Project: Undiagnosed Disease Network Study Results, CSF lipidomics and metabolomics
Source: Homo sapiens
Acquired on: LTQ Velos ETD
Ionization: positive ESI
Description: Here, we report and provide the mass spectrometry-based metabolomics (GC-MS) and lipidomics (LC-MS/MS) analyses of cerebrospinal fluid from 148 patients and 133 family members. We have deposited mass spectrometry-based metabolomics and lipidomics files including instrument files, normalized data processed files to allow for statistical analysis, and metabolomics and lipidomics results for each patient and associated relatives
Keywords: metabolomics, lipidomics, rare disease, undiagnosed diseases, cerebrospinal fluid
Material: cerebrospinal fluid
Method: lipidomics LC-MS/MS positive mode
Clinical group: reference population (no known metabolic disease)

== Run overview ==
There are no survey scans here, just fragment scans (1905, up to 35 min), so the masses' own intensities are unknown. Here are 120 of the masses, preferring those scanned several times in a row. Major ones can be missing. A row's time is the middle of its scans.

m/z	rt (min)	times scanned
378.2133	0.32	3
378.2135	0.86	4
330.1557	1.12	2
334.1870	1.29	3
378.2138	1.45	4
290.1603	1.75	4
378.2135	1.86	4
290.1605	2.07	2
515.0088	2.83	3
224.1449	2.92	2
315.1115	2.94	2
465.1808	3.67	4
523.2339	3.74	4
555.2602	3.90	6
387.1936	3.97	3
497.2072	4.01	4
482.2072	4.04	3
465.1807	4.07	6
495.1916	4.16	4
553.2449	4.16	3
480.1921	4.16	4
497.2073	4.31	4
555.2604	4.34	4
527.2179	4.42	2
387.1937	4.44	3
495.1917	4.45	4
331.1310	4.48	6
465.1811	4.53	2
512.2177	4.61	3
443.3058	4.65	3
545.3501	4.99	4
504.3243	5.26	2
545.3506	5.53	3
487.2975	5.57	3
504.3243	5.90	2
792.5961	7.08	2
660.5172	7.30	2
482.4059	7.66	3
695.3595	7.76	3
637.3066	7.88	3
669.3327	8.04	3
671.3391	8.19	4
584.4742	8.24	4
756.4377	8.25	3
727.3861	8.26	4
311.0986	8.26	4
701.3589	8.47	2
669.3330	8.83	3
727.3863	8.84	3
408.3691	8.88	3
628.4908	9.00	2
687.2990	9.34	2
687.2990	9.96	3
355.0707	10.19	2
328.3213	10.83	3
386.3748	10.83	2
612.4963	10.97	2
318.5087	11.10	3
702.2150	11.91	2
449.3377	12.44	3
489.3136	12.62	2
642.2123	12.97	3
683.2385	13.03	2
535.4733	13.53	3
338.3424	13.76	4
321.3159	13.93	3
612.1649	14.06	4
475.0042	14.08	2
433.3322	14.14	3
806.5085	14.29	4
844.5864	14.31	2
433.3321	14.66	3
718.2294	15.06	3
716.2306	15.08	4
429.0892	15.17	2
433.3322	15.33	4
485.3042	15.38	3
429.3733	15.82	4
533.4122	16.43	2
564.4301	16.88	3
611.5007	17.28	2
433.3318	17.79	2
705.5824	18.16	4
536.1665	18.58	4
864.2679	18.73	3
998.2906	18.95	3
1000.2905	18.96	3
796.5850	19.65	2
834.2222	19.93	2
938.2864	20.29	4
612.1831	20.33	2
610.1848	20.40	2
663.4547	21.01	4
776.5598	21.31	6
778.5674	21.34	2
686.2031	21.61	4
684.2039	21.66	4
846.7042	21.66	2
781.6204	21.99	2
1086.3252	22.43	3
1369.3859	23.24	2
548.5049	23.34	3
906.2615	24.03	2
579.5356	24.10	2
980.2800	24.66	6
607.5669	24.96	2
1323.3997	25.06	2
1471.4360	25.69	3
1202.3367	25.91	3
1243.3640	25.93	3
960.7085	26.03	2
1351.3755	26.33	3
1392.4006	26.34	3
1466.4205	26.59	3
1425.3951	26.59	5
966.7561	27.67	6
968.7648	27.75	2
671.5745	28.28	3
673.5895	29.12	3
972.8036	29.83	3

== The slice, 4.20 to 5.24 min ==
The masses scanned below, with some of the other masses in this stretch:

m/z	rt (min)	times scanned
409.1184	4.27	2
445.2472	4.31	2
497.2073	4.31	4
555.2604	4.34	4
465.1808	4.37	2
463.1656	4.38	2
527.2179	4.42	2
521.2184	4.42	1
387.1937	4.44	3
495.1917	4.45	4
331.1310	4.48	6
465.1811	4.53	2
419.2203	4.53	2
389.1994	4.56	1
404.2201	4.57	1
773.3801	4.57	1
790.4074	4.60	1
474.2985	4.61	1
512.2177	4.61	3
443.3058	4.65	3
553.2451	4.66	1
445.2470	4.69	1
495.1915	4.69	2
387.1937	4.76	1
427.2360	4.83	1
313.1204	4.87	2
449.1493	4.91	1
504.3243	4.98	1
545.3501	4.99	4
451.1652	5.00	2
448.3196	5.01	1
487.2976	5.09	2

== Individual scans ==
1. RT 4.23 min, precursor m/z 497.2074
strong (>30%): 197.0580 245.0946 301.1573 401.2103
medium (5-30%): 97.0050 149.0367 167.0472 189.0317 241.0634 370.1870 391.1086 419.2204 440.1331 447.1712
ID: Tentative composition C21H39O9P2+. Estimated probability 0.51.
Assigned peaks: 97.0050 CH6O3P+ | 149.0367 C5H10O3P+ | 167.0472 C5H12O4P+ | 189.0317 C7H10O4P+ | 301.1573 C15H26O4P+ | 401.2103 C20H34O6P+ loss of CH5O3P | 447.1712 C20H33O7P2+

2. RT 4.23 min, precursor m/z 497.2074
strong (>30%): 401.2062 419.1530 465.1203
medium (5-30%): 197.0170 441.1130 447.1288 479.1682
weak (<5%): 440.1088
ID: Tentative composition C25H30ClN6O3+. A better scan would help confirm this.

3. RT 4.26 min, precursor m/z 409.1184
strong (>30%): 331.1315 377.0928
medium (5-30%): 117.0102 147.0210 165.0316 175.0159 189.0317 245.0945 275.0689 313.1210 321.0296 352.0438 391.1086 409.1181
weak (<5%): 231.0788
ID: Likely metal adduct ion. Estimated probability 0.80.

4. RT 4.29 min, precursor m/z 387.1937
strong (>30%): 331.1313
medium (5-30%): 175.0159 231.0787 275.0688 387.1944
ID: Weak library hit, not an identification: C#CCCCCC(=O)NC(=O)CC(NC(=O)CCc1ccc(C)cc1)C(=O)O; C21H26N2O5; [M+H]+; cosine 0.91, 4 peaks. Ranked ion formulas (unconfirmed): C19H32O6P+, score 0.29. Precursor loses C4H8 to 331.1313.

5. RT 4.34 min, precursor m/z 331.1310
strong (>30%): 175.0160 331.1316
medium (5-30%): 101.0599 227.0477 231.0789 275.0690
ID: Tentative composition C15H24O6P+. Estimated probability 0.50.
Assigned peaks: 101.0599 C5H9O2+ | 175.0160 C6H8O4P+ | 227.0477 C10H12O4P+ | 231.0789 C10H16O4P+ | 275.0690 C11H16O6P+ loss of C4H8 | 331.1316 C15H24O6P+ precursor
Candidates for C15H23O6P [M+H]+, with the chance of each: 0.15 CCCCOP(=O)(OCC1(CO)COC1)Oc1ccccc1 (in silico) | 0.85 not listed

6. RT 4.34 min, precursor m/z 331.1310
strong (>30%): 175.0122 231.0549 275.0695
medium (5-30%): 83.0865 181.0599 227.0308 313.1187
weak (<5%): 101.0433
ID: Precursor loses C4H8 to 275.0695. By mass alone: 83.0865 C6H11+.

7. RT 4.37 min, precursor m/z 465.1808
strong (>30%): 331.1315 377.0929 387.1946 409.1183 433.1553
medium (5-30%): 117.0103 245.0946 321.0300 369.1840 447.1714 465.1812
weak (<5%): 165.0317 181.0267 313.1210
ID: Ranked ion formulas (unconfirmed): C21H29N4O6S+, score 0.18. Precursor loses CH4O to 433.1553, C4H8 to 409.1183.

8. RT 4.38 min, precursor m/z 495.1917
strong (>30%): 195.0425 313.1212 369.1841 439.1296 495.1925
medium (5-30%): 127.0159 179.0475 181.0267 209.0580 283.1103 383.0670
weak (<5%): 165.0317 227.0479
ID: Ranked ion formulas (unconfirmed): C21H37O9P2+, score 0.17. Precursor loses C4H8 to 439.1296.

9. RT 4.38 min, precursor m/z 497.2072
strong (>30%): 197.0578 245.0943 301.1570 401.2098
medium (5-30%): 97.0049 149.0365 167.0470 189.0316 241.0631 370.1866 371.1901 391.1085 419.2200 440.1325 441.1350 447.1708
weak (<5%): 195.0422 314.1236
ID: Tentative composition C21H39O9P2+. Estimated probability 0.51.
Assigned peaks: 97.0049 CH6O3P+ | 149.0365 C5H10O3P+ | 167.0470 C5H12O4P+ | 189.0316 C7H10O4P+ | 195.0422 C6H12O5P+ | 197.0578 C6H14O5P+ | 301.1570 C15H26O4P+ | 371.1901 C19H33O3P2+ | 401.2098 C20H34O6P+ loss of CH5O3P | 447.1708 C20H33O7P2+

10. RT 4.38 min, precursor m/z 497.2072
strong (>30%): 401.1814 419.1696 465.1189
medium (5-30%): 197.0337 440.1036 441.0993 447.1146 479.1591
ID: [M+H]+ of C25H29ClN6O3, probably CCC(=O)Nc1cccc(Oc2nc(Nc3ccc(N4CCN(C)CC4)cc3OC)ncc2Cl)c1. A better scan would help confirm this. Estimated probability 0.76.
Candidates for C25H29ClN6O3 [M+H]+, with the chance of each: 0.76 CCC(=O)Nc1cccc(Oc2nc(Nc3ccc(N4CCN(C)CC4)cc3OC)ncc2Cl)c1 | 0.24 not listed

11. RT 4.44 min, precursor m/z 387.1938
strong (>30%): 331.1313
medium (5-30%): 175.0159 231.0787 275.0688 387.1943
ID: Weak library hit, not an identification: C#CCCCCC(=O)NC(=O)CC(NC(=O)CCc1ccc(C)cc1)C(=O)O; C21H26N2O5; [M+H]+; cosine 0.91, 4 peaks. Ranked ion formulas (unconfirmed): C19H32O6P+, score 0.29; C18H31N2O5S+, score 0.10. Precursor loses C4H8 to 331.1313.

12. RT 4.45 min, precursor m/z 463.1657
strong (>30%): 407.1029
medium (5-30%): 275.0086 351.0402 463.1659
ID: Ranked ion formulas (unconfirmed): C21H27N4O6S+, score 0.09. Precursor loses C4H8 to 407.1029.

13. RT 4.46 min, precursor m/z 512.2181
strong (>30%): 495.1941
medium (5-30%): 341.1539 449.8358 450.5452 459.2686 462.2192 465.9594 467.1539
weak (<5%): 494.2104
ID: Ranked ion formulas (unconfirmed): C27H34N3O5S+, score 0.16. Precursor loses NH3 to 495.1941.

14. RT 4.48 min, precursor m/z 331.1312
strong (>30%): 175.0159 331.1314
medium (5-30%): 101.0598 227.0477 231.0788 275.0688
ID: Tentative composition C15H24O6P+. Estimated probability 0.50.
Assigned peaks: 101.0598 C5H9O2+ | 175.0159 C6H8O4P+ | 227.0477 C10H12O4P+ | 231.0788 C10H16O4P+ | 275.0688 C11H16O6P+ loss of C4H8 | 331.1314 C15H24O6P+ precursor
Candidates for C15H23O6P [M+H]+, with the chance of each: 0.15 CCCCOP(=O)(OCC1(CO)COC1)Oc1ccccc1 (in silico) | 0.85 not listed

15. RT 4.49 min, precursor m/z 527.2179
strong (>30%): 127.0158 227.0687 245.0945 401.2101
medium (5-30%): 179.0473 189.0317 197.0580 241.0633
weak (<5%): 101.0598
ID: C22H41O10P2+; most likely C22H40O10P2 as [M+H]+. No structure assigned. Estimated probability 0.81.
Assigned peaks: 101.0598 C5H9O2+ | 127.0158 C2H8O4P+ | 179.0473 C6H12O4P+ | 189.0317 C7H10O4P+ | 401.2101 C20H34O6P+
Candidates for C22H40O10P2 [M+H]+, with the chance of each: 0.14 COP(=O)(OC)OCC(CO)(CO)COP(=O)(OC)Oc1ccc(C(C)(C)C)cc1C(C)(C)C (in silico) | 0.86 not listed

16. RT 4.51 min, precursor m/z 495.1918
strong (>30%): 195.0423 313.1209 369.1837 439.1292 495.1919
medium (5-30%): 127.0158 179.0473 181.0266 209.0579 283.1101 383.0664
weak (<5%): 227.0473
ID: Ranked ion formulas (unconfirmed): C21H37O9P2+, score 0.16. Precursor loses C4H8 to 439.1292.

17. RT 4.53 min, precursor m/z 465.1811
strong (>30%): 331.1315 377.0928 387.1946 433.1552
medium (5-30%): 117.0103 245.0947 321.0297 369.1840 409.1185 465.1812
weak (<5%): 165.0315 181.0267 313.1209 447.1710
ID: Ranked ion formulas (unconfirmed): C21H29N4O6S+, score 0.16. Precursor loses CH4O to 433.1552, C4H8 to 409.1185.

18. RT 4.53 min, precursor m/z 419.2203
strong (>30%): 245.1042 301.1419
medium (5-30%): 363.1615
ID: Ranked ion formulas (unconfirmed): C19H35N2O6S+, score 0.12.

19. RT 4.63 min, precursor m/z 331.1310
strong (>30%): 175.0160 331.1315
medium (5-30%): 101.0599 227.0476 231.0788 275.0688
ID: Tentative composition C15H24O6P+. Estimated probability 0.50.
Assigned peaks: 101.0599 C5H9O2+ | 175.0160 C6H8O4P+ | 227.0476 C10H12O4P+ | 231.0788 C10H16O4P+ | 275.0688 C11H16O6P+ loss of C4H8 | 331.1315 C15H24O6P+ precursor
Candidates for C15H23O6P [M+H]+, with the chance of each: 0.15 CCCCOP(=O)(OCC1(CO)COC1)Oc1ccccc1 (in silico) | 0.85 not listed

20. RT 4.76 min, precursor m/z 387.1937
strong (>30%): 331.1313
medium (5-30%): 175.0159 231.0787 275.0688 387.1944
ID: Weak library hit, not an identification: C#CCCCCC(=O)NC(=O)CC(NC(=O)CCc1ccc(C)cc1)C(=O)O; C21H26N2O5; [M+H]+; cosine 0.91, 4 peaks. Ranked ion formulas (unconfirmed): C19H32O6P+, score 0.30. Precursor loses C4H8 to 331.1313.

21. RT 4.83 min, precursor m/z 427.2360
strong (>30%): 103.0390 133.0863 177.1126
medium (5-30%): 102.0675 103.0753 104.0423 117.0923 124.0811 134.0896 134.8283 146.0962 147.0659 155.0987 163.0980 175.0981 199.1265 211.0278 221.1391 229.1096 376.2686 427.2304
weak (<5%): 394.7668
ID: By mass alone: 117.0923 C6H13O2+, 103.0390 C4H7O3+.

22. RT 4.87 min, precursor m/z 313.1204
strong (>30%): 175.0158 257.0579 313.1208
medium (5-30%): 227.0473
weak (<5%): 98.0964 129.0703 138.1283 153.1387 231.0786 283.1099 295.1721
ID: Ranked ion formulas (unconfirmed): C17H17N2O4+, score 0.08. Precursor loses C4H8 to 257.0579. By mass alone: 138.1283 C9H16N+, 129.0703 C10H9+, 98.0964 C6H12N+.

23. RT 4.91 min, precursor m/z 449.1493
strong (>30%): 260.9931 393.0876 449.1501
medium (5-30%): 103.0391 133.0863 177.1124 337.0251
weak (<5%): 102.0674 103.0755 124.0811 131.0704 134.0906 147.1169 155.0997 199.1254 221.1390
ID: Precursor loses C4H8 to 393.0876. By mass alone: 103.0391 C4H7O3+.

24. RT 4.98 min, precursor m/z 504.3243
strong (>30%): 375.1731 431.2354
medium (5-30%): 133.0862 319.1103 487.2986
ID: Tentative composition C29H47NO4P+. Estimated probability 0.59.
Assigned peaks: 319.1103 C17H20O4P+ | 375.1731 C21H28O4P+ | 431.2354 C25H36O4P+ loss of C4H11N | 487.2986 C29H44O4P+ loss of NH3
Candidates for C29H43O4P [M+NH4]+, with the chance of each: 0.47 CC(C)(C)c1cc2c(c(C(C)(C)C)c1)OP(=O)(O)Oc1c(cc(C(C)(C)C)cc1C(C)(C)C)C2 | 0.53 not listed

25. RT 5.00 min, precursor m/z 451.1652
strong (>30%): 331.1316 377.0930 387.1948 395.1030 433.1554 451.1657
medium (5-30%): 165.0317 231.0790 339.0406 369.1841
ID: Ranked ion formulas (unconfirmed): C21H28N2O7P+, score 0.10. Precursor loses H2O to 433.1554, C4H8 to 395.1030.

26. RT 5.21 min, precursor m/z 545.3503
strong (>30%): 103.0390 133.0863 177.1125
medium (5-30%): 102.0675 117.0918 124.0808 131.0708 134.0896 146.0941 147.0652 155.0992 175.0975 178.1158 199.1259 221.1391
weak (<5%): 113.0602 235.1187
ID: Tentative composition C31H50N2O4P+. Another ion of the same compound would help confirm this.

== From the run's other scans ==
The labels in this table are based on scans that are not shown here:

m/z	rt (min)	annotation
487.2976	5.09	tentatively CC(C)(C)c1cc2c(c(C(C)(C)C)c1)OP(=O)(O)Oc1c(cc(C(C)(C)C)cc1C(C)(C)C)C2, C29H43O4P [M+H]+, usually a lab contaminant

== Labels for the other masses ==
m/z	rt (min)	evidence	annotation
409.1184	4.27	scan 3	probably a metal adduct ion
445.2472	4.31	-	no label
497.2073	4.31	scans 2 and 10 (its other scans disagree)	likely CCC(=O)Nc1cccc(Oc2nc(Nc3ccc(N4CCN(C)CC4)cc3OC)ncc2Cl)c1, C25H29ClN6O3 [M+H]+
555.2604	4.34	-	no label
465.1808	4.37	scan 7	no label
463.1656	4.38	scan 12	no label
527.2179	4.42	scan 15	probably C22H40O10P2 [M+H]+
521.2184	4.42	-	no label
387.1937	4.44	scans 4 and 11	no label
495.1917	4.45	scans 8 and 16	no label
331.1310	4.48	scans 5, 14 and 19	tentatively C15H24O6P+
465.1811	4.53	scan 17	no label
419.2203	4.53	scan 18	no label
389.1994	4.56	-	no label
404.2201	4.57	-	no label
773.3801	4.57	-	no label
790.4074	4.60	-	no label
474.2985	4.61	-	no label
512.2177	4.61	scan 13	no label
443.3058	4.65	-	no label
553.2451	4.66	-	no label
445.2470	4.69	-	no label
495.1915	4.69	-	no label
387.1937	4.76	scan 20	no label
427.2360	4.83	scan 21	no label
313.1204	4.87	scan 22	no label
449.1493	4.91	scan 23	no label
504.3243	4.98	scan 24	tentatively C29H47NO4P+
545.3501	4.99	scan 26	tentatively C31H50N2O4P+
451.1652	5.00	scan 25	no label
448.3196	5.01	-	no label